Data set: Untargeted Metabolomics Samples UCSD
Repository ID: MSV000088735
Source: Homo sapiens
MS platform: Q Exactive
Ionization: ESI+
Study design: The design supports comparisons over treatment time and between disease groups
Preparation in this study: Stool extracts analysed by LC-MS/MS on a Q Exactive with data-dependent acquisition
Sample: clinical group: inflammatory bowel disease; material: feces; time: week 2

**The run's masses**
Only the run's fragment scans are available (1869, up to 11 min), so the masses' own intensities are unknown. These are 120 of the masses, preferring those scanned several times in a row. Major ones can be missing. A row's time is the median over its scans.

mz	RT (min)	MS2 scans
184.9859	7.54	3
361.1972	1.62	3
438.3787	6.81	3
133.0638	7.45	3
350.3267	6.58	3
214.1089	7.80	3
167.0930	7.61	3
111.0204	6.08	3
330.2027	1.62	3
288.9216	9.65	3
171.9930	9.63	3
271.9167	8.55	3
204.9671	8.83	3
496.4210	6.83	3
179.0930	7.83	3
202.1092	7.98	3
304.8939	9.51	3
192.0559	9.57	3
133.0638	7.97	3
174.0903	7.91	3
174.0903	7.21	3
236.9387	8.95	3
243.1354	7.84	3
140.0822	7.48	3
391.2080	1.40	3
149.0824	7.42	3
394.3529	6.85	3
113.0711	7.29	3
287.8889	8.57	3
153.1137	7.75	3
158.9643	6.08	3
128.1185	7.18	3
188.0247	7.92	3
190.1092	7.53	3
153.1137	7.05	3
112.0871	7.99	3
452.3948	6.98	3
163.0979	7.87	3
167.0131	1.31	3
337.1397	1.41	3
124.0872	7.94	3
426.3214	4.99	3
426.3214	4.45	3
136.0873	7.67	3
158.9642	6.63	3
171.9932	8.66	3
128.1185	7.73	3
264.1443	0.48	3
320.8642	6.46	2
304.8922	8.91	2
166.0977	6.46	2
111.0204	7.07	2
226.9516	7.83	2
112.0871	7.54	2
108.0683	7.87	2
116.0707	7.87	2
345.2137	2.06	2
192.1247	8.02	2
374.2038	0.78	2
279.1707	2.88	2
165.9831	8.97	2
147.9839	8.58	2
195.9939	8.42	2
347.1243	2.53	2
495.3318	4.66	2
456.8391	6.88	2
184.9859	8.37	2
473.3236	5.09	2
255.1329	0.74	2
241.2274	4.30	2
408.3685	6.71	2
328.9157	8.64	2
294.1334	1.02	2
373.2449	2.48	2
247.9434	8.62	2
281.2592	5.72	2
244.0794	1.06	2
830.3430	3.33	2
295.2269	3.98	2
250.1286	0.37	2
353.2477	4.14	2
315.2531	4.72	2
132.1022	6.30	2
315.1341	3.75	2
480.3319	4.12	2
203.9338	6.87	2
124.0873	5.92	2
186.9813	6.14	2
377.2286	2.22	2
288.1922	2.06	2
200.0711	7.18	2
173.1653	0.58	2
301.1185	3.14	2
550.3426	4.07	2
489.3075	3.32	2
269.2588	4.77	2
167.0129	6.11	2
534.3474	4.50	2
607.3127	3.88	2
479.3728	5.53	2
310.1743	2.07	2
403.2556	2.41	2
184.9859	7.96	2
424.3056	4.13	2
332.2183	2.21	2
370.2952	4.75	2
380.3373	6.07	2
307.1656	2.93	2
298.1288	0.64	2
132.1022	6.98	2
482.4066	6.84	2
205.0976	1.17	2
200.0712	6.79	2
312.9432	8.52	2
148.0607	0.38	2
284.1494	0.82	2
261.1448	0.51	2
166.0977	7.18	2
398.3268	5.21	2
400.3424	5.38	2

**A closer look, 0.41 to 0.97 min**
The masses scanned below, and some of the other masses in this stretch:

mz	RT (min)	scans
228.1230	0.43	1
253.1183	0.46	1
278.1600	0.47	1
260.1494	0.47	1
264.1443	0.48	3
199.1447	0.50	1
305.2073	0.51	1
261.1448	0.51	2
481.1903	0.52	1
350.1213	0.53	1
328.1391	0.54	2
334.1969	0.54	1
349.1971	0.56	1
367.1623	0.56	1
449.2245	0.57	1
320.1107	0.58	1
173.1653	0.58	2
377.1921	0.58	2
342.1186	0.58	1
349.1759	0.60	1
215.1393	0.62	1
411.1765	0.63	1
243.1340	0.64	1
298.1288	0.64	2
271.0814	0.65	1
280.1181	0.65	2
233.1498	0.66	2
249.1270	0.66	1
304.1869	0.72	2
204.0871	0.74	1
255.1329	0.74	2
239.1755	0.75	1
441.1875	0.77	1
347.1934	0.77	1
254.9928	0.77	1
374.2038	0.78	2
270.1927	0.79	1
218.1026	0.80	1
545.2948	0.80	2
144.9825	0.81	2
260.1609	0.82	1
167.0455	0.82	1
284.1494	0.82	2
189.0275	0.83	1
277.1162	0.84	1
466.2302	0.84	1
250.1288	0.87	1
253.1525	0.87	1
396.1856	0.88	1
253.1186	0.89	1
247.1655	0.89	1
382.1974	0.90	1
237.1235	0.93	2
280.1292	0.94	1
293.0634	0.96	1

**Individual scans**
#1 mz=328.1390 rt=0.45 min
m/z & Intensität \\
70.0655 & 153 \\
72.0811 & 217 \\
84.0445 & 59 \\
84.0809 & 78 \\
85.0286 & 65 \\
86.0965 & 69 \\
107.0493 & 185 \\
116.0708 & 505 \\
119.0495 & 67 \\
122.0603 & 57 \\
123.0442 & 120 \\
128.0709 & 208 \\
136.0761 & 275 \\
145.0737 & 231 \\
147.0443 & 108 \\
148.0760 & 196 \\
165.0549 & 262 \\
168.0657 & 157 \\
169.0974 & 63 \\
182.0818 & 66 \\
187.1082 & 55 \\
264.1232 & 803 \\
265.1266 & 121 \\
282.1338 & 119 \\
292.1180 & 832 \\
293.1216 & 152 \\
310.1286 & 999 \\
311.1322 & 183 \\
Likely formula C15H21NO7 ([M+H]+, ion C15H22NO7+).
Annotated peaks: m/z 310.1286 C15H20NO6+ (H2O lost) | m/z 292.1180 C15H18NO5+ (2 H2O lost) | m/z 282.1338 C14H20NO5+ (CH2O2 lost) | m/z 264.1232 C14H18NO4+ (CH2O2 + H2O lost) | m/z 182.0818 C9H12NO3+ (C6H10O4 lost) | m/z 168.0657 C8H10NO3+ (C7H12O4 lost) | m/z 165.0549 C9H9O3+ (C6H13NO4 lost) | m/z 148.0760 C9H10NO+ (C6H12O6 lost) | m/z 147.0443 C9H7O2+ (C6H15NO5 lost) | m/z 136.0761 C8H10NO+ (C7H12O6 lost) | m/z 128.0709 C6H10NO2+ | m/z 123.0442 C7H7O2+ | m/z 122.0603 C7H8NO+ | m/z 119.0495 C8H7O+ | m/z 116.0708 C5H10NO2+ | m/z 107.0493 C7H7O+ | m/z 86.0965 C5H12N+ | m/z 85.0286 C4H5O2+ | m/z 84.0809 C5H10N+ | m/z 84.0445 C4H6NO+ | m/z 72.0811 C4H10N+ | m/z 70.0655 C4H8N+
Possible structures for C15H21NO7 [M+H]+ (probability): CC1OC(O)(CNC(Cc2ccc(O)cc2)C(=O)O)C(O)C1O (in silico): 0.14 | CC1OC(NC(Cc2ccc(O)cc2)C(=O)O)C(O)C(O)C1O: 0.06 | none of these: 0.80

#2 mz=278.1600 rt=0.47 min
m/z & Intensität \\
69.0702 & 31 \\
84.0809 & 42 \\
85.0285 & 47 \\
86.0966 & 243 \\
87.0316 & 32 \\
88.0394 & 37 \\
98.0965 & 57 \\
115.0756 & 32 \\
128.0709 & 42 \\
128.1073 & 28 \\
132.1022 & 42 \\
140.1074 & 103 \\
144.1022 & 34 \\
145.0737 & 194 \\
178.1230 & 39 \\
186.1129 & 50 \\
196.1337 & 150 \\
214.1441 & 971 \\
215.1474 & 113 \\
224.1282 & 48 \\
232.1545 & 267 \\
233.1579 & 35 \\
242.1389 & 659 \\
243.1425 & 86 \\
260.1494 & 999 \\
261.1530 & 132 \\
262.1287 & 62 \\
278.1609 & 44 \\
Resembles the [M+H]+ spectrum of a known compound (CC(C)CC(NC(C=O)C(O)C(O)C(O)CO)C(=O)O, m/z 294.1547); the precursor differs by -O. 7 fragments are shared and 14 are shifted. That gives C12H23NO6 ([M+H]+). The link is tentative.
Annotated peaks: m/z 278.1609 precursor | m/z 260.1494 C12H22NO5+ (H2O lost) | m/z 242.1389 C12H20NO4+ (2 H2O lost) | m/z 232.1545 C11H22NO4+ (CH2O2 lost) | m/z 224.1282 C12H18NO3+ (3 H2O lost) | m/z 214.1441 C11H20NO3+ (CH2O2 + H2O lost) | m/z 196.1337 C11H18NO2+ | m/z 186.1129 C9H16NO3+ (C3H8O3 lost) | m/z 178.1230 C11H16NO+ | m/z 140.1074 C8H14NO+ (C4H10O5 lost) | m/z 132.1022 C6H14NO2+ (C6H10O4 lost) | m/z 128.1073 C7H14NO+ (C5H10O5 lost) | m/z 128.0709 C6H10NO2+ (C6H14O4 lost) | m/z 86.0966 C5H12N+ (C7H12O6 lost) | m/z 85.0285 C4H5O2+ (C8H19NO4 lost)

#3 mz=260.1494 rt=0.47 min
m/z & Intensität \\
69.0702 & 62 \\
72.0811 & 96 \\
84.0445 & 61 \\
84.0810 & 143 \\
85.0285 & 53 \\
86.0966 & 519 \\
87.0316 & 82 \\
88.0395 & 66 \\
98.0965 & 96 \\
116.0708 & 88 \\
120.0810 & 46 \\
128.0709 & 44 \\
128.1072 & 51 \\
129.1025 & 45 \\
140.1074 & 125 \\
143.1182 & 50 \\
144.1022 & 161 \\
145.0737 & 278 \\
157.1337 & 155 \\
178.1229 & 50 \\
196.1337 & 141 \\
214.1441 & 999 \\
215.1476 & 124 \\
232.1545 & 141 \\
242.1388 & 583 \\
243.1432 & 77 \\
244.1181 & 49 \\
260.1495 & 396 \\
Comes out with scan 2, and together they fit one molecule, C12H23NO6, as [M+H]+ there and [M+H-H2O]+ here. The ion is then C12H22NO5+.
Annotated peaks: m/z 260.1495 precursor | m/z 244.1181 C11H18NO5+ (CH4 lost) | m/z 242.1388 C12H20NO4+ (H2O lost) | m/z 232.1545 C11H22NO4+ (CO lost) | m/z 214.1441 C11H20NO3+ (CH2O2 lost) | m/z 196.1337 C11H18NO2+ (CH2O2 + H2O lost) | m/z 178.1229 C11H16NO+ | m/z 144.1022 C7H14NO2+ (C5H8O3 lost) | m/z 140.1074 C8H14NO+ (C4H8O4 lost) | m/z 128.1072 C7H14NO+ (C5H8O4 lost) | m/z 128.0709 C6H10NO2+ (C6H12O3 lost) | m/z 120.0810 C8H10N+ | m/z 116.0708 C5H10NO2+ (C7H12O3 lost) | m/z 98.0965 C6H12N+ (C6H10O5 lost) | m/z 88.0395 C3H6NO2+ (C9H16O3 lost) | m/z 86.0966 C5H12N+ (C7H10O5 lost) | m/z 85.0285 C4H5O2+ (C8H17NO3 lost) | m/z 84.0810 C5H10N+ (C7H12O5 lost) | m/z 84.0445 C4H6NO+ (C8H16O4 lost) | m/z 72.0811 C4H10N+ (C8H12O5 lost) | m/z 69.0702 C5H9+ (C7H13NO5 lost)

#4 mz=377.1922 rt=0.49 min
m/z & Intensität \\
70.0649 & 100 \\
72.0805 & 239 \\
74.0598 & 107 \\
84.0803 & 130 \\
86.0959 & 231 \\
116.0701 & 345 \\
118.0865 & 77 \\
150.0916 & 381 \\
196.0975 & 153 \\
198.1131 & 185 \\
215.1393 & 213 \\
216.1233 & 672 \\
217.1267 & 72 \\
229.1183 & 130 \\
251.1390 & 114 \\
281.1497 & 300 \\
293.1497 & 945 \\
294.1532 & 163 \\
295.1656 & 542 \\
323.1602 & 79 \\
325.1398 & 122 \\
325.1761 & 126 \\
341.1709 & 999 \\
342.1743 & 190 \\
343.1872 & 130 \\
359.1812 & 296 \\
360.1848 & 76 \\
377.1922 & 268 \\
Likely formula C16H28N2O8 ([M+H]+, ion C16H29N2O8+). Likely class: Carboxylic acids and derivatives.
Annotated peaks: m/z 377.1922 precursor | m/z 359.1812 C16H27N2O7+ (H2O lost) | m/z 341.1709 C16H25N2O6+ (2 H2O lost) | m/z 325.1398 C15H21N2O6+ | m/z 323.1602 C16H23N2O5+ (3 H2O lost) | m/z 295.1656 C15H23N2O4+ | m/z 293.1497 C15H21N2O4+ | m/z 281.1497 C14H21N2O4+ | m/z 251.1390 C13H19N2O3+ | m/z 229.1183 C10H17N2O4+ (C6H12O4 lost) | m/z 216.1233 C10H18NO4+ (C6H11NO4 lost) | m/z 215.1393 C10H19N2O3+ (C6H10O5 lost) | m/z 198.1131 C10H16NO3+ (C6H13NO5 lost) | m/z 196.0975 C10H14NO3+ (C6H15NO5 lost) | m/z 150.0916 C9H12NO+ | m/z 118.0865 C5H12NO2+ | m/z 116.0701 C5H10NO2+ | m/z 86.0959 C5H12N+ | m/z 84.0803 C5H10N+ | m/z 74.0598 C3H8NO+ | m/z 72.0805 C4H10N+ | m/z 70.0649 C4H8N+

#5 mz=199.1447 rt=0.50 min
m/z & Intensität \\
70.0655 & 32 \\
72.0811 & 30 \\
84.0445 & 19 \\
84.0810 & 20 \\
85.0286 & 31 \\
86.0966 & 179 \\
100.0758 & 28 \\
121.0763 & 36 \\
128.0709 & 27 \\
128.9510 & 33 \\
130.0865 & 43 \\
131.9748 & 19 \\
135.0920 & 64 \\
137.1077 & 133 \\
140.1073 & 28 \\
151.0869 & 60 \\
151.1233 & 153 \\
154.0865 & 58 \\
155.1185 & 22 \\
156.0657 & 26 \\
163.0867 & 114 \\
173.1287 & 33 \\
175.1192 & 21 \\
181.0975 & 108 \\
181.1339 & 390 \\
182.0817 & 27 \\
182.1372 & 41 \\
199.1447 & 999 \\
Best ion formula, uncertain: C10H19N2O2+.
Annotated peaks: m/z 199.1447 precursor | m/z 181.1339 C10H17N2O+ (H2O lost) | m/z 173.1287 C8H17N2O2+ (C2H2 lost) | m/z 155.1185 C8H15N2O+ (C2H4O lost) | m/z 154.0865 C8H12NO2+ (C2H7N lost) | m/z 151.1233 C9H15N2+ (CH4O2 lost) | m/z 151.0869 C8H11N2O+ | m/z 140.1073 C8H14NO+ (C2H5NO lost) | m/z 137.1077 C8H13N2+ (C2H6O2 lost) | m/z 135.0920 C8H11N2+ | m/z 130.0865 C6H12NO2+ (C4H7N lost) | m/z 128.0709 C6H10NO2+ (C4H9N lost) | m/z 121.0763 C7H9N2+ | m/z 100.0758 C5H10NO+ (C5H9NO lost) | m/z 86.0966 C5H12N+ (C5H7NO2 lost) | m/z 85.0286 C4H5O2+ (C6H14N2 lost) | m/z 84.0810 C5H10N+ (C5H9NO2 lost) | m/z 84.0445 C4H6NO+ (C6H13NO lost) | m/z 72.0811 C4H10N+ (C6H9NO2 lost) | m/z 70.0655 C4H8N+ (C6H11NO2 lost)

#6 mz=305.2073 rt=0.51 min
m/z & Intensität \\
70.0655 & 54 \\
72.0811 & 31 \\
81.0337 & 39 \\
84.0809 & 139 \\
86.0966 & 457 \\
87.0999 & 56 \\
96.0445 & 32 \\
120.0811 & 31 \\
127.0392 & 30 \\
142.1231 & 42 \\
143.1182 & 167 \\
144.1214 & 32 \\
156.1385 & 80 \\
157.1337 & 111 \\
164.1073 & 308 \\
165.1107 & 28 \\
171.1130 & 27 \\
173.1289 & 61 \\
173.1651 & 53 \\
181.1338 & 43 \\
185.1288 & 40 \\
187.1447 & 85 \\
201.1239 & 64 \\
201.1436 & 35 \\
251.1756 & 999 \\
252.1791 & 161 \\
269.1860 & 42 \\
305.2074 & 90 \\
Best formula C14H28N2O5 as [M+H]+; not identified further.
Annotated peaks: m/z 305.2074 precursor | m/z 269.1860 C14H25N2O3+ (2 H2O lost) | m/z 251.1756 C14H23N2O2+ (3 H2O lost) | m/z 201.1239 C9H17N2O3+ (C5H12O2 lost) | m/z 187.1447 C9H19N2O2+ (C5H10O3 lost) | m/z 185.1288 C9H17N2O2+ (C5H12O3 lost) | m/z 173.1651 C9H21N2O+ (C5H8O4 lost) | m/z 173.1289 C8H17N2O2+ (C6H12O3 lost) | m/z 164.1073 C10H14NO+ | m/z 157.1337 C8H17N2O+ (C6H12O4 lost) | m/z 156.1385 C9H18NO+ (C5H11NO4 lost) | m/z 143.1182 C7H15N2O+ (C7H14O4 lost) | m/z 142.1231 C8H16NO+ (C6H13NO4 lost) | m/z 86.0966 C5H12N+ | m/z 84.0809 C5H10N+ | m/z 70.0655 C4H8N+

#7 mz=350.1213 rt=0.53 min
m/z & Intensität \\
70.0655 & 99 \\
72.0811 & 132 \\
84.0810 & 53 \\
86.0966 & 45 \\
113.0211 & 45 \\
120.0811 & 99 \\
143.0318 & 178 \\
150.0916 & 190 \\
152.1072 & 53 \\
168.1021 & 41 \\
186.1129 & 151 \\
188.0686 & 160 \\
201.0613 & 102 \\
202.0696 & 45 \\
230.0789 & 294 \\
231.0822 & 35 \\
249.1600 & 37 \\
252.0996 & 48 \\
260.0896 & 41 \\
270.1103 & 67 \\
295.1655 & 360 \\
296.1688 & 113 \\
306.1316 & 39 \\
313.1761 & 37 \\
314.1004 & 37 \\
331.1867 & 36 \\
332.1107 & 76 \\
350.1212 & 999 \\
Elutes with scan 1, and together they fit one molecule, C15H21NO7, as [M+H]+ there and [M+Na]+ here. The ion is then C15H21NNaO7+.
Annotated peaks: m/z 350.1212 precursor | m/z 332.1107 C15H19NNaO6+ (H2O lost) | m/z 306.1316 C14H21NNaO5+ (CO2 lost) | m/z 270.1103 C14H17NNaO3+ (CH4O4 lost) | m/z 260.0896 C12H15NNaO4+ (C3H6O3 lost) | m/z 230.0789 C11H13NNaO3+ (C4H8O4 lost) | m/z 202.0696 C6H13NNaO5+ (C9H8O2 lost) | m/z 188.0686 C9H11NNaO2+ (C6H10O5 lost) | m/z 186.1129 C9H16NO3+ (C6H5NaO4 lost) | m/z 168.1021 C9H14NO2+ (C6H7NaO5 lost) | m/z 152.1072 C9H14NO+ (C6H7NaO6 lost) | m/z 150.0916 C9H12NO+ | m/z 143.0318 C4H8NaO4+ | m/z 120.0811 C8H10N+ | m/z 113.0211 C3H6NaO3+ | m/z 86.0966 C5H12N+ | m/z 84.0810 C5H10N+ | m/z 72.0811 C4H10N+ | m/z 70.0655 C4H8N+

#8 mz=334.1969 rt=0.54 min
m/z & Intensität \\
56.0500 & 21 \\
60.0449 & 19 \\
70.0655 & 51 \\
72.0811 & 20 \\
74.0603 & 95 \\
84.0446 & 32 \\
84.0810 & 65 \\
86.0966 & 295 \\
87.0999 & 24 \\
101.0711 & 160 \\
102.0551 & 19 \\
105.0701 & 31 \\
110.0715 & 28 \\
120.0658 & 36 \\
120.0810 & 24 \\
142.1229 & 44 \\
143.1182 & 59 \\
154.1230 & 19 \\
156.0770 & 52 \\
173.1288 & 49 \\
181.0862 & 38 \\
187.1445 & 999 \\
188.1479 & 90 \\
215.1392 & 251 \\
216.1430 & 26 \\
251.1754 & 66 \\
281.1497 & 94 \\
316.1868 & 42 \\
Likely formula C14H27N3O6 ([M+H]+, ion C14H28N3O6+). Likely class: Polypeptides.
Annotated peaks: m/z 316.1868 C14H26N3O5+ (H2O lost) | m/z 281.1497 C14H21N2O4+ (2 H2O + NH3 lost) | m/z 215.1392 C10H19N2O3+ (C4H9NO3 lost) | m/z 187.1445 C9H19N2O2+ (C5H9NO4 lost) | m/z 173.1288 C8H17N2O2+ (C6H11NO4 lost) | m/z 156.0770 C6H10N3O2+ (C8H18O4 lost) | m/z 143.1182 C7H15N2O+ (C7H13NO5 lost) | m/z 142.1229 C8H16NO+ (C6H12N2O5 lost) | m/z 101.0711 C4H9N2O+ | m/z 86.0966 C5H12N+ | m/z 84.0810 C5H10N+ | m/z 74.0603 C3H8NO+ | m/z 70.0655 C4H8N+
Possible structures for C14H27N3O6 [M+H]+ (probability): Thr-Leu-Thr, CC(C)CC(NC(=O)C(N)C(C)O)C(=O)NC(C(=O)O)C(C)O: 0.19 | Thr-Ile-Thr, CCC(C)C(NC(=O)C(N)C(C)O)C(=O)NC(C(=O)O)C(C)O: 0.11 | none of these: 0.70

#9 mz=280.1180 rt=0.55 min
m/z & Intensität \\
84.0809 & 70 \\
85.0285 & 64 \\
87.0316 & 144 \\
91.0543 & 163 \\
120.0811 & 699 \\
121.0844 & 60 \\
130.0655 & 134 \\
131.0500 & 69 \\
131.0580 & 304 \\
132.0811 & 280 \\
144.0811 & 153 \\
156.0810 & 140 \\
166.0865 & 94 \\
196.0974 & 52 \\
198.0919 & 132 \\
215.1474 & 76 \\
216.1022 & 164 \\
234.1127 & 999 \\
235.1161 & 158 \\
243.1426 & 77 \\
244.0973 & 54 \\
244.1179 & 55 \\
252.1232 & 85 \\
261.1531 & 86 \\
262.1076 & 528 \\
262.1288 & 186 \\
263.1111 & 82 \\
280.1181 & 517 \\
Ion formula C14H18NO5+; adduct and structure open. Likely class: Carboxylic acids and derivatives.
Annotated peaks: m/z 280.1181 precursor | m/z 262.1076 C14H16NO4+ (H2O lost) | m/z 252.1232 C13H18NO4+ (CO lost) | m/z 244.0973 C14H14NO3+ (2 H2O lost) | m/z 234.1127 C13H16NO3+ (CH2O2 lost) | m/z 216.1022 C13H14NO2+ (CH2O2 + H2O lost) | m/z 198.0919 C13H12NO+ | m/z 196.0974 C10H14NO3+ (C4H4O2 lost) | m/z 166.0865 C9H12NO2+ (C5H6O3 lost) | m/z 156.0810 C11H10N+ (C3H8O5 lost) | m/z 144.0811 C10H10N+ (C4H8O5 lost) | m/z 132.0811 C9H10N+ (C5H8O5 lost) | m/z 131.0500 C9H7O+ (C5H11NO4 lost) | m/z 130.0655 C9H8N+ (C5H10O5 lost) | m/z 120.0811 C8H10N+ (C6H8O5 lost) | m/z 91.0543 C7H7+ (C7H11NO5 lost) | m/z 85.0285 C4H5O2+ (C10H13NO3 lost) | m/z 84.0809 C5H10N+ (C9H8O5 lost)

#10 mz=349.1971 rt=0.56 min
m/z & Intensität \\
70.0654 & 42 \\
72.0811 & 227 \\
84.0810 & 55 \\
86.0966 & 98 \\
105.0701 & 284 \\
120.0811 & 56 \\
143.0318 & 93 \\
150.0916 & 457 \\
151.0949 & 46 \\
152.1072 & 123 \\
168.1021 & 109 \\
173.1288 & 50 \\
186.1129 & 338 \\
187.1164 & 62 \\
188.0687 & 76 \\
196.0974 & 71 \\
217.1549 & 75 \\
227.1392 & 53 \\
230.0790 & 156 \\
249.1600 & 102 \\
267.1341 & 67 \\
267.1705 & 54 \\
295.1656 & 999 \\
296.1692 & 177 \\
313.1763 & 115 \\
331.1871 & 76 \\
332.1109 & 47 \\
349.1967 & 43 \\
Likely formula C15H28N2O7 ([M+H]+, ion C15H29N2O7+). Likely class: Carboxylic acids and derivatives.
Annotated peaks: m/z 349.1967 precursor | m/z 331.1871 C15H27N2O6+ (H2O lost) | m/z 313.1763 C15H25N2O5+ (2 H2O lost) | m/z 295.1656 C15H23N2O4+ (3 H2O lost) | m/z 267.1705 C14H23N2O3+ | m/z 267.1341 C13H19N2O4+ | m/z 249.1600 C14H21N2O2+ | m/z 230.0790 C10H14O6+• | m/z 227.1392 C11H19N2O3+ (C4H10O4 lost) | m/z 217.1549 C10H21N2O3+ (C5H8O4 lost) | m/z 186.1129 C9H16NO3+ (C6H13NO4 lost) | m/z 173.1288 C8H17N2O2+ (C7H12O5 lost) | m/z 168.1021 C9H14NO2+ (C6H15NO5 lost) | m/z 152.1072 C9H14NO+ (C6H15NO6 lost) | m/z 150.0916 C9H12NO+ | m/z 120.0811 C8H10N+ | m/z 105.0701 C8H9+ | m/z 86.0966 C5H12N+ | m/z 84.0810 C5H10N+ | m/z 72.0811 C4H10N+ | m/z 70.0654 C4H8N+

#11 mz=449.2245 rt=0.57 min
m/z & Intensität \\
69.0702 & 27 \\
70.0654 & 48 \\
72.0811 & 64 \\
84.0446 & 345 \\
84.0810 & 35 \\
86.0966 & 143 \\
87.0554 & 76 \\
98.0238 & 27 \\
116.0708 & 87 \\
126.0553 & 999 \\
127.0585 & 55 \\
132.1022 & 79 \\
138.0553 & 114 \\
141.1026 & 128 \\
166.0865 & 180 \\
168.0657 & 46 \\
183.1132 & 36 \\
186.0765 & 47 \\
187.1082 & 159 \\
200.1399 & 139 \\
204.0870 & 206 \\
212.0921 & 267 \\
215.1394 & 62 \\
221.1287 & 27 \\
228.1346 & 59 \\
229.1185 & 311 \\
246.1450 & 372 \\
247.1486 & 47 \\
Likely formula C18H32N4O9 ([M+H]+, ion C18H33N4O9+).
Annotated peaks: m/z 246.1450 C10H20N3O4+ | m/z 229.1185 C10H17N2O4+ | m/z 228.1346 C10H18N3O3+ | m/z 215.1394 C10H19N2O3+ | m/z 212.0921 C10H14NO4+ | m/z 204.0870 C8H14NO5+ | m/z 200.1399 C9H18N3O2+ | m/z 187.1082 C8H15N2O3+ | m/z 186.0765 C8H12NO4+ | m/z 168.0657 C8H10NO3+ | m/z 166.0865 C9H12NO2+ | m/z 141.1026 C7H13N2O+ | m/z 138.0553 C7H8NO2+ | m/z 132.1022 C6H14NO2+ | m/z 126.0553 C6H8NO2+ | m/z 116.0708 C5H10NO2+ | m/z 87.0554 C3H7N2O+ | m/z 86.0966 C5H12N+ | m/z 84.0446 C4H6NO+ | m/z 72.0811 C4H10N+ | m/z 70.0654 C4H8N+
Possible structures for C18H32N4O9 [M+H]+ (probability): CC(=O)NC1C(NC(=O)CC(N)C(=O)NC(CC(C)C)C(=O)O)OC(CO)C(O)C1O (in silico): 0.10 | CCC(C)C(NC(=O)C(N)CC(=O)NC1OC(CO)C(O)C(O)C1NC(C)=O)C(=O)O (in silico): 0.03 | none of these: 0.87

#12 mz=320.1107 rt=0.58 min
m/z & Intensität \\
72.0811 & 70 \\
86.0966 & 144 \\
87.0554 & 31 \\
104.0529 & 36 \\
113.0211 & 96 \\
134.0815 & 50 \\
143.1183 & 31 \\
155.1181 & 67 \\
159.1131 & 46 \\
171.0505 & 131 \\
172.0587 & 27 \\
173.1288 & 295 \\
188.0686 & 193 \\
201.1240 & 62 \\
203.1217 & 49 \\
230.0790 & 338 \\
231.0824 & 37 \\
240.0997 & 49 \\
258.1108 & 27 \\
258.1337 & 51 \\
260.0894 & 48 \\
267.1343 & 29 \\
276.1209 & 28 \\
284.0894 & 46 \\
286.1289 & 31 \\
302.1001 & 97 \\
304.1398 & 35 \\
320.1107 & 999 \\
Likely formula C14H19NO6 ([M+Na]+, ion C14H19NNaO6+). Likely class: Carboxylic acids and derivatives.
Annotated peaks: m/z 320.1107 precursor | m/z 302.1001 C14H17NNaO5+ (H2O lost) | m/z 276.1209 C13H19NNaO4+ (CO2 lost) | m/z 260.0894 C12H15NNaO4+ (C2H4O2 lost) | m/z 258.1108 C13H17NNaO3+ (CH2O3 lost) | m/z 240.0997 C13H15NNaO2+ (CH4O4 lost) | m/z 230.0790 C11H13NNaO3+ (C3H6O3 lost) | m/z 188.0686 C9H11NNaO2+ (C5H8O4 lost) | m/z 172.0587 C5H11NNaO4+ (C9H8O2 lost) | m/z 134.0815 C5H12NO3+ (C9H7NaO3 lost) | m/z 113.0211 C3H6NaO3+ | m/z 86.0966 C5H12N+ | m/z 72.0811 C4H10N+
Possible structures for C14H19NO6 [M+Na]+ (probability): O=C(O)C(Cc1ccccc1)NCC(=O)C(O)C(O)CO: 0.15 | O=CC(NC(Cc1ccccc1)C(=O)O)C(O)C(O)CO (in silico): 0.05 | none of these: 0.80

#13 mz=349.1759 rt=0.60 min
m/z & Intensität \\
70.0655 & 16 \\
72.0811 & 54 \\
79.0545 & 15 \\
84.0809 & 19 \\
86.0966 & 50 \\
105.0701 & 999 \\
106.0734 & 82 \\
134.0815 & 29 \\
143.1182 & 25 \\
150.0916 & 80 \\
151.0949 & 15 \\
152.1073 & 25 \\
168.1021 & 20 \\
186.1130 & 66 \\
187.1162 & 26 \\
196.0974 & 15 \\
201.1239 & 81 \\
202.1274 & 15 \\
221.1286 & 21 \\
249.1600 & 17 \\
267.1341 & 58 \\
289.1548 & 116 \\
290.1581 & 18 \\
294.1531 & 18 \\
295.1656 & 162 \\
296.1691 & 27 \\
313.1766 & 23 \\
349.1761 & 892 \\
Best ion formula, uncertain: C18H25N2O5+. The call may need more than this one scan.
Annotated peaks: m/z 349.1761 precursor | m/z 295.1656 C15H23N2O4+ (C3H2O lost) | m/z 289.1548 C16H21N2O3+ (C2H4O2 lost) | m/z 267.1341 C13H19N2O4+ (C5H6O lost) | m/z 201.1239 C9H17N2O3+ (C9H8O2 lost) | m/z 186.1130 C9H16NO3+ (C9H9NO2 lost) | m/z 150.0916 C9H12NO+ (C9H13NO4 lost) | m/z 105.0701 C8H9+ | m/z 86.0966 C5H12N+ | m/z 72.0811 C4H10N+

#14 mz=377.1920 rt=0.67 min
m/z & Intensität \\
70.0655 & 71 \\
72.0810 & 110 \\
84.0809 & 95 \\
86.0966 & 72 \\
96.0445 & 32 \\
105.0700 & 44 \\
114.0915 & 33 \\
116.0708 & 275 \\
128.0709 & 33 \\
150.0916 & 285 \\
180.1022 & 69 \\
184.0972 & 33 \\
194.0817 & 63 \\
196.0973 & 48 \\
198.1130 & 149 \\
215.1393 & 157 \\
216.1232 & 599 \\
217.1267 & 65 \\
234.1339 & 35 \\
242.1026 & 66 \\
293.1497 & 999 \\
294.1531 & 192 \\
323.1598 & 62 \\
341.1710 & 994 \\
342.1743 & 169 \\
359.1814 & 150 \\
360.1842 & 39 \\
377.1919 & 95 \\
Likely formula C16H28N2O8 ([M+H]+, ion C16H29N2O8+).
Annotated peaks: m/z 377.1919 precursor | m/z 359.1814 C16H27N2O7+ (H2O lost) | m/z 341.1710 C16H25N2O6+ (2 H2O lost) | m/z 323.1598 C16H23N2O5+ (3 H2O lost) | m/z 293.1497 C15H21N2O4+ | m/z 242.1026 C11H16NO5+ (C5H13NO3 lost) | m/z 216.1232 C10H18NO4+ (C6H11NO4 lost) | m/z 215.1393 C10H19N2O3+ (C6H10O5 lost) | m/z 198.1130 C10H16NO3+ (C6H13NO5 lost) | m/z 196.0973 C10H14NO3+ (C6H15NO5 lost) | m/z 194.0817 C10H12NO3+ | m/z 180.1022 C10H14NO2+ (C6H15NO6 lost) | m/z 150.0916 C9H12NO+ | m/z 116.0708 C5H10NO2+ | m/z 105.0700 C8H9+ | m/z 86.0966 C5H12N+ | m/z 84.0809 C5H10N+ | m/z 72.0810 C4H10N+ | m/z 70.0655 C4H8N+
Possible structures for C16H28N2O8 [M+H]+ (probability): CC(C)C(NCC(=O)C(O)C(O)C(O)CO)C(=O)N1CCCC1C(=O)O (in silico): 0.09 | CC(C)C(NCC1(O)OC(CO)C(O)C1O)C(=O)N1CCCC1C(=O)O (in silico): 0.05 | none of these: 0.86

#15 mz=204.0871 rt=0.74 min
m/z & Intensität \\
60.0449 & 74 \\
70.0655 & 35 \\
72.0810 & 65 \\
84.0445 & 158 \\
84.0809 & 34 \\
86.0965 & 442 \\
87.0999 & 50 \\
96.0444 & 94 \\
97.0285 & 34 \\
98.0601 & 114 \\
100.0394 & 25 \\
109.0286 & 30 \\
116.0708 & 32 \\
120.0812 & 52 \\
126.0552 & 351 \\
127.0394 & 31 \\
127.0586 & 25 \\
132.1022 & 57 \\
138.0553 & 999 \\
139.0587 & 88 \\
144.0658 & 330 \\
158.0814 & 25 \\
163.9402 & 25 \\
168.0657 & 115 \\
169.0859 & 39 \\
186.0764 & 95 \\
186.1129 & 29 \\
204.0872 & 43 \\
Likely N-acetylglucosamine, CC(=O)NC1C(O)OC(CO)C(O)C1O or a close isomer (C8H15NO6, [M+H-H2O]+). Likely class: Organooxygen compounds.
Annotated peaks: m/z 204.0872 precursor | m/z 186.0764 C8H12NO4+ (H2O lost) | m/z 168.0657 C8H10NO3+ (2 H2O lost) | m/z 144.0658 C6H10NO3+ (C2H4O2 lost) | m/z 138.0553 C7H8NO2+ | m/z 132.1022 C6H14NO2+ (C2O3 lost) | m/z 126.0552 C6H8NO2+ (C2H6O3 lost) | m/z 98.0601 C5H8NO+ (C3H6O4 lost) | m/z 96.0444 C5H6NO+ (C3H8O4 lost) | m/z 86.0965 C5H12N+ (C3H2O5 lost) | m/z 84.0445 C4H6NO+ (C4H8O4 lost) | m/z 72.0810 C4H10N+ (C4H4O5 lost) | m/z 60.0449 C2H6NO+ (C6H8O4 lost)
Possible structures for C8H15NO6 [M+H-H2O]+ (probability): N-acetylglucosamine, CC(=O)NC1C(O)OC(CO)C(O)C1O: 0.43 | N-Acetyl-D-Mannosamine, CC(=O)NC(C=O)C(O)C(O)C(O)CO: 0.05 | CC(=O)NC1C(O)C(O)OC(CO)C1O: 0.04 | none of these: 0.48

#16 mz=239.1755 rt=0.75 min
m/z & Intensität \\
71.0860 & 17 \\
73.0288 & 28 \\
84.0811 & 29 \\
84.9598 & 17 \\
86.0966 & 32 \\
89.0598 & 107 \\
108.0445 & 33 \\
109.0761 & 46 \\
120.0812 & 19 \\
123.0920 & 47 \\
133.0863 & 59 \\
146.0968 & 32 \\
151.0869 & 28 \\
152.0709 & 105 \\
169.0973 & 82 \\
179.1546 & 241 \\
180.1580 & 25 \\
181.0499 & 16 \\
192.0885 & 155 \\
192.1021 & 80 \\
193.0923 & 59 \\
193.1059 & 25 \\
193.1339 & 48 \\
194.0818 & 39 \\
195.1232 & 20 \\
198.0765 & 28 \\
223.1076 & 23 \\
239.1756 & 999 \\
Best ion formula, uncertain: C13H23N2O2+.
Annotated peaks: m/z 239.1756 precursor | m/z 193.1339 C11H17N2O+ (C2H6O lost) | m/z 179.1546 C11H19N2+ (C2H4O2 lost) | m/z 169.0973 C8H13N2O2+ (C5H10 lost) | m/z 152.0709 C8H10NO2+ (C5H13N lost) | m/z 151.0869 C8H11N2O+ (C5H12O lost) | m/z 146.0968 C10H12N+ | m/z 123.0920 C7H11N2+ (C6H12O2 lost) | m/z 120.0812 C8H10N+ (C5H13NO2 lost) | m/z 109.0761 C6H9N2+ (C7H14O2 lost) | m/z 108.0445 C6H6NO+ (C7H17NO lost) | m/z 86.0966 C5H12N+ (C8H11NO2 lost) | m/z 84.0811 C5H10N+ (C8H13NO2 lost) | m/z 73.0288 C3H5O2+ (C10H18N2 lost) | m/z 71.0860 C5H11+ (C8H12N2O2 lost)

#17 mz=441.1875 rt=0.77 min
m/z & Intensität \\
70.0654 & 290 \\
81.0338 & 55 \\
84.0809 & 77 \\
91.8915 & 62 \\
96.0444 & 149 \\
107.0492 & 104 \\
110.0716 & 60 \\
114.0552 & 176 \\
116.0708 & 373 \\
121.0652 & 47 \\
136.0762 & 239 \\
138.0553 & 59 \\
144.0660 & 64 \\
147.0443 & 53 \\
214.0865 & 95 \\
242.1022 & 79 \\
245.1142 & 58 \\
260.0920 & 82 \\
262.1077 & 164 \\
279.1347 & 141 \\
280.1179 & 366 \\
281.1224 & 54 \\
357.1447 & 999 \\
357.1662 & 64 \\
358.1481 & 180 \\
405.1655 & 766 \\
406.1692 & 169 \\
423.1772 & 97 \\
Likely formula C20H28N2O9 ([M+H]+, ion C20H29N2O9+).
Annotated peaks: m/z 423.1772 C20H27N2O8+ (H2O lost) | m/z 405.1655 C20H25N2O7+ (2 H2O lost) | m/z 357.1662 C16H25N2O7+ (C4H4O2 lost) | m/z 357.1447 C19H21N2O5+ | m/z 280.1179 C14H18NO5+ (C6H11NO4 lost) | m/z 279.1347 C14H19N2O4+ (C6H10O5 lost) | m/z 262.1077 C14H16NO4+ (C6H13NO5 lost) | m/z 260.0920 C14H14NO4+ (C6H15NO5 lost) | m/z 245.1142 C10H17N2O5+ (C10H12O4 lost) | m/z 242.1022 C11H16NO5+ (C9H13NO4 lost) | m/z 214.0865 C13H12NO2+ | m/z 147.0443 C9H7O2+ | m/z 144.0660 C6H10NO3+ | m/z 138.0553 C7H8NO2+ | m/z 136.0762 C8H10NO+ | m/z 121.0652 C8H9O+ | m/z 116.0708 C5H10NO2+ | m/z 114.0552 C5H8NO2+ | m/z 107.0492 C7H7O+ | m/z 96.0444 C5H6NO+ | m/z 84.0809 C5H10N+ | m/z 81.0338 C5H5O+ | m/z 70.0654 C4H8N+
Possible structures for C20H28N2O9 [M+H]+ (probability): O=C(CNC(Cc1ccc(O)cc1)C(=O)N1CCCC1C(=O)O)C(O)C(O)C(O)CO (in silico): 0.09 | O=C(O)C1CCCN1C(=O)C(Cc1ccc(O)cc1)NCC1(O)OC(CO)C(O)C1O (in silico): 0.05 | none of these: 0.86

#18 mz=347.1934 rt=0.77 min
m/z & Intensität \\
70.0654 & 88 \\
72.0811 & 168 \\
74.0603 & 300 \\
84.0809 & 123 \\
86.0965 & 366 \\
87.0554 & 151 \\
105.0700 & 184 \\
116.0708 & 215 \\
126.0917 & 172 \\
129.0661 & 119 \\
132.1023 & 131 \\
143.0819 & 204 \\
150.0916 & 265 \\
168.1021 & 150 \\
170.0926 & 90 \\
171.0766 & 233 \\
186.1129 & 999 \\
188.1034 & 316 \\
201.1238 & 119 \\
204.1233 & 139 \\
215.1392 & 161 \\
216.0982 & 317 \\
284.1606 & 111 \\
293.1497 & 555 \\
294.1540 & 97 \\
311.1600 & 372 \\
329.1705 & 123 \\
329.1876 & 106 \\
Likely formula C14H26N4O6 ([M+H]+, ion C14H27N4O6+). A better scan would help confirm this.
Annotated peaks: m/z 284.1606 C13H22N3O4+ (CH5NO2 lost) | m/z 216.0982 C8H14N3O4+ (C6H13NO2 lost) | m/z 215.1392 C10H19N2O3+ (C4H8N2O3 lost) | m/z 204.1233 C9H18NO4+ (C5H9N3O2 lost) | m/z 201.1238 C9H17N2O3+ (C5H10N2O3 lost) | m/z 188.1034 C7H14N3O3+ (C7H13NO3 lost) | m/z 186.1129 C9H16NO3+ (C5H11N3O3 lost) | m/z 171.0766 C7H11N2O3+ (C7H16N2O3 lost) | m/z 170.0926 C7H12N3O2+ (C7H15NO4 lost) | m/z 168.1021 C9H14NO2+ (C5H13N3O4 lost) | m/z 150.0916 C9H12NO+ (C5H15N3O5 lost) | m/z 143.0819 C6H11N2O2+ | m/z 132.1023 C6H14NO2+ | m/z 129.0661 C5H9N2O2+ | m/z 126.0917 C7H12NO+ | m/z 116.0708 C5H10NO2+ | m/z 105.0700 C8H9+ | m/z 87.0554 C3H7N2O+ | m/z 86.0965 C5H12N+ | m/z 84.0809 C5H10N+ | m/z 74.0603 C3H8NO+ | m/z 72.0811 C4H10N+ | m/z 70.0654 C4H8N+
Possible structures for C14H26N4O6 [M+H]+ (probability): CC(C)CC(NC(=O)C(C)NC(=O)CNC(=O)C(N)CO)C(=O)O (in silico): 0.07 | CCC(C)C(NC(=O)C(C)NC(=O)CNC(=O)C(N)CO)C(=O)O (in silico): 0.04 | none of these: 0.89

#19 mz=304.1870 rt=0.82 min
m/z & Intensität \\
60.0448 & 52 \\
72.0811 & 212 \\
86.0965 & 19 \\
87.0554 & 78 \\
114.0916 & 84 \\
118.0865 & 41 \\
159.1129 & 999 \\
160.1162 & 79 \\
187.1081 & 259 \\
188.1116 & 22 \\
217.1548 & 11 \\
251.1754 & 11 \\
Tentatively Ser-Val-Val, CC(C)C(NC(=O)C(NC(=O)C(N)CO)C(C)C)C(=O)O or a related isomer (C13H25N3O5, [M+H]+). Likely class: Polypeptides.
Annotated peaks: m/z 187.1081 C8H15N2O3+ (C5H11NO2 lost) | m/z 159.1129 C7H15N2O2+ (C6H11NO3 lost) | m/z 118.0865 C5H12NO2+ (C8H14N2O3 lost) | m/z 114.0916 C6H12NO+ (C7H14N2O4 lost) | m/z 87.0554 C3H7N2O+ | m/z 72.0811 C4H10N+ | m/z 60.0448 C2H6NO+

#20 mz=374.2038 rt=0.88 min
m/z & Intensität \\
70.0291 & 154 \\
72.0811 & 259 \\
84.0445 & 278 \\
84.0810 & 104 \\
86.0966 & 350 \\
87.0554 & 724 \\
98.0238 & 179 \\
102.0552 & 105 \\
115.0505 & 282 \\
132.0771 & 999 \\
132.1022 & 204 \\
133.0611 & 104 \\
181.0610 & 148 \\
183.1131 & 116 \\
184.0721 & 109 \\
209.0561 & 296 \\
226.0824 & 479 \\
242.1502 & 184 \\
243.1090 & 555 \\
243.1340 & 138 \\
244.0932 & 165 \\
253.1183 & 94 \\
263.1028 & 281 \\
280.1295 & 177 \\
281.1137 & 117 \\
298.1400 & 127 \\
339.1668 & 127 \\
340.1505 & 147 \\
Tentatively Asn-Gln-Ile, CCC(C)C(NC(=O)C(CCC(N)=O)NC(=O)C(N)CC(N)=O)C(=O)O or a related isomer (C15H27N5O6, [M+H]+).
Annotated peaks: m/z 339.1668 C15H23N4O5+ (H2O + NH3 lost) | m/z 298.1400 C13H20N3O5+ (C2H8N2O lost) | m/z 281.1137 C13H17N2O5+ | m/z 280.1295 C13H18N3O4+ | m/z 263.1028 C13H15N2O4+ | m/z 253.1183 C12H17N2O4+ (C3H11N3O2 lost) | m/z 244.0932 C9H14N3O5+ (C6H14N2O lost) | m/z 243.1340 C11H19N2O4+ (C4H9N3O2 lost) | m/z 243.1090 C9H15N4O4+ (C6H13NO2 lost) | m/z 242.1502 C11H20N3O3+ (C4H8N2O3 lost) | m/z 226.0824 C9H12N3O4+ (C6H16N2O2 lost) | m/z 183.1131 C9H15N2O2+ (C6H13N3O4 lost) | m/z 181.0610 C8H9N2O3+ (C7H19N3O3 lost) | m/z 133.0611 C4H9N2O3+ | m/z 132.1022 C6H14NO2+ | m/z 132.0771 C4H10N3O2+ | m/z 115.0505 C4H7N2O2+ | m/z 102.0552 C4H8NO2+ | m/z 98.0238 C4H4NO2+ | m/z 87.0554 C3H7N2O+ | m/z 86.0966 C5H12N+ | m/z 84.0810 C5H10N+ | m/z 84.0445 C4H6NO+ | m/z 72.0811 C4H10N+ | m/z 70.0291 C3H4NO+
Possible structures for C15H27N5O6 [M+H]+ (probability): Asn-Gln-Ile, CCC(C)C(NC(=O)C(CCC(N)=O)NC(=O)C(N)CC(N)=O)C(=O)O: 0.20 | Asn-Gln-Leu, CC(C)CC(NC(=O)C(CCC(N)=O)NC(=O)C(N)CC(N)=O)C(=O)O: 0.11 | none of these: 0.69

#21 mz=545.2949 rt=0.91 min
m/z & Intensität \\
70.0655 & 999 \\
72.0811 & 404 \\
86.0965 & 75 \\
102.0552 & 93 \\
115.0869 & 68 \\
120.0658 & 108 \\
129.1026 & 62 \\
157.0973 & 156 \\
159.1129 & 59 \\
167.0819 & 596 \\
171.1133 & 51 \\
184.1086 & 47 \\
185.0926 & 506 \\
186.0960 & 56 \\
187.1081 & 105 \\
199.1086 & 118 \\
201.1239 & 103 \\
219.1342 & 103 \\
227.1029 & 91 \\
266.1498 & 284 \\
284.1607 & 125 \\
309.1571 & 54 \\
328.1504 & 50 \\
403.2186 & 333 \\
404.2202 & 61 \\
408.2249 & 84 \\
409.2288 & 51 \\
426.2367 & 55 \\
Likely formula C23H40N6O9 ([M+H]+, ion C23H41N6O9+). A better scan would help confirm this.
Annotated peaks: m/z 409.2288 C16H33N4O8+ (C7H8N2O lost) | m/z 403.2186 C17H31N4O7+ (C6H10N2O2 lost) | m/z 328.1504 C14H22N3O6+ | m/z 309.1571 C14H21N4O4+ | m/z 284.1607 C13H22N3O4+ | m/z 266.1498 C13H20N3O3+ | m/z 227.1029 C10H15N2O4+ | m/z 219.1342 C9H19N2O4+ | m/z 201.1239 C9H17N2O3+ | m/z 199.1086 C9H15N2O3+ | m/z 187.1081 C8H15N2O3+ | m/z 185.0926 C8H13N2O3+ | m/z 184.1086 C8H14N3O2+ | m/z 171.1133 C8H15N2O2+ | m/z 167.0819 C8H11N2O2+ | m/z 159.1129 C7H15N2O2+ | m/z 157.0973 C7H13N2O2+ | m/z 129.1026 C6H13N2O+ | m/z 120.0658 C4H10NO3+ | m/z 115.0869 C5H11N2O+ | m/z 102.0552 C4H8NO2+ | m/z 86.0965 C5H12N+ | m/z 72.0811 C4H10N+ | m/z 70.0655 C4H8N+

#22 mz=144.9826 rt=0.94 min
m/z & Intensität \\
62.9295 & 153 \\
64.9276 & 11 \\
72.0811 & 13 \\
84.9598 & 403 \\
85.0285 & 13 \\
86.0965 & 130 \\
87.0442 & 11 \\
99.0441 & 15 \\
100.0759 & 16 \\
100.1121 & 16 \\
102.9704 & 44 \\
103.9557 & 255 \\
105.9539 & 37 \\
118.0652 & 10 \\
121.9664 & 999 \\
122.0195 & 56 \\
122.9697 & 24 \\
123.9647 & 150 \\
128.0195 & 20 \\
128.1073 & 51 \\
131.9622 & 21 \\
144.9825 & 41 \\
Reads as inorganic or metal-containing ion.

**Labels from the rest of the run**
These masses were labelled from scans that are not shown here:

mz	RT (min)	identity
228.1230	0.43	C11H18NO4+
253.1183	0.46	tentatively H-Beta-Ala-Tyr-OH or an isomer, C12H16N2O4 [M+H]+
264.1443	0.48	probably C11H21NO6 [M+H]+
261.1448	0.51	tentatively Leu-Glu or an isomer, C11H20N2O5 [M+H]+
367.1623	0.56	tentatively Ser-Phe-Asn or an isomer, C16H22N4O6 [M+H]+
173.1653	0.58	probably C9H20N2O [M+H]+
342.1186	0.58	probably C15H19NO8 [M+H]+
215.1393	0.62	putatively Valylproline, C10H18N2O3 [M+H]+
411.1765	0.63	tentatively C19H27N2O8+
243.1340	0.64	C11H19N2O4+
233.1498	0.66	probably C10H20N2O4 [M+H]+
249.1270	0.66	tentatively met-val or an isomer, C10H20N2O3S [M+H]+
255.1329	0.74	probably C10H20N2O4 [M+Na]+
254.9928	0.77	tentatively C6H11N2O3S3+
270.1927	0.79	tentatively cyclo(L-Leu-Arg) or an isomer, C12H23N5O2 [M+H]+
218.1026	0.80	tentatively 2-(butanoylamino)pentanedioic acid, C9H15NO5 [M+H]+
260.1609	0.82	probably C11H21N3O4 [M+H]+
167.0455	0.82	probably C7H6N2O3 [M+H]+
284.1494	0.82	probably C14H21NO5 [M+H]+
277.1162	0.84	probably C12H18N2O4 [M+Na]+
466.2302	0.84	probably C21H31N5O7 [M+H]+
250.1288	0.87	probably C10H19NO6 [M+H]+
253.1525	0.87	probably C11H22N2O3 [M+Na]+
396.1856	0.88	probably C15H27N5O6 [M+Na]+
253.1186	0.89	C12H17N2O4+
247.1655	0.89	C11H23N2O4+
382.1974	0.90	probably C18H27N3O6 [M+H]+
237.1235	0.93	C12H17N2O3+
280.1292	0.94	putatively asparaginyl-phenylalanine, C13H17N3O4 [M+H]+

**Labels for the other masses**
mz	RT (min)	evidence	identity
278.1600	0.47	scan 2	probably C12H23NO6 [M+H]+
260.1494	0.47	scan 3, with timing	probably [M+H-H2O]+ of the molecule that gives 278.1600 (C12H23NO6)
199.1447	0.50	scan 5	tentatively C10H19N2O2+
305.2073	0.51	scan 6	probably C14H28N2O5 [M+H]+
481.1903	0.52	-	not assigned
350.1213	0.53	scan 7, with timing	probably [M+Na]+ of the molecule that gives 328.1391 (C15H21NO7)
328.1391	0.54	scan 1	probably C15H21NO7 [M+H]+
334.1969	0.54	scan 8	probably C14H27N3O6 [M+H]+
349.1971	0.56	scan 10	probably C15H28N2O7 [M+H]+
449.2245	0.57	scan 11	probably C18H32N4O9 [M+H]+
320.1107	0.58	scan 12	probably C14H19NO6 [M+Na]+
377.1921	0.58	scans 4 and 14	probably C16H28N2O8 [M+H]+
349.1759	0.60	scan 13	tentatively C18H25N2O5+
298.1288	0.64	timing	probably [M+H]+ of the molecule that gives 320.1107 (C14H19NO6)
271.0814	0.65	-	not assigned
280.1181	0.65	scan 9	C14H18NO5+
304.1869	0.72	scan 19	tentatively Ser-Val-Val or an isomer, C13H25N3O5 [M+H]+
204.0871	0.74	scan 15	likely N-acetylglucosamine or an isomer, C8H15NO6 [M+H-H2O]+
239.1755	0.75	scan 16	tentatively C13H23N2O2+
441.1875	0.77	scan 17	probably C20H28N2O9 [M+H]+
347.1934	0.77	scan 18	probably C14H26N4O6 [M+H]+
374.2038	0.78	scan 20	tentatively Asn-Gln-Ile or an isomer, C15H27N5O6 [M+H]+
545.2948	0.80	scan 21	probably C23H40N6O9 [M+H]+
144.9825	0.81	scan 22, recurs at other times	probably an inorganic or metal-containing ion (perhaps background, or a peak's tail)
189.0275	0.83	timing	probably [M+Na]+ of the molecule that gives 167.0455 (C7H6N2O3)
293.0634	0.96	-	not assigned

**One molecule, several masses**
- At 0.47 min, 2 masses probably come from one molecule, C12H23NO6: 278.1600 [M+H]+ and 260.1494 [M+H-H2O]+.
- At 0.54 min, 2 masses probably come from one molecule, C15H21NO7: 328.1391 [M+H]+ and 350.1213 [M+Na]+.
- At 0.58 min, 2 masses probably come from one molecule, C14H19NO6: 320.1107 [M+Na]+ and 298.1288 [M+H]+.
- At 0.82 min, 2 masses probably come from one molecule, C7H6N2O3: 167.0455 [M+H]+ and 189.0275 [M+Na]+.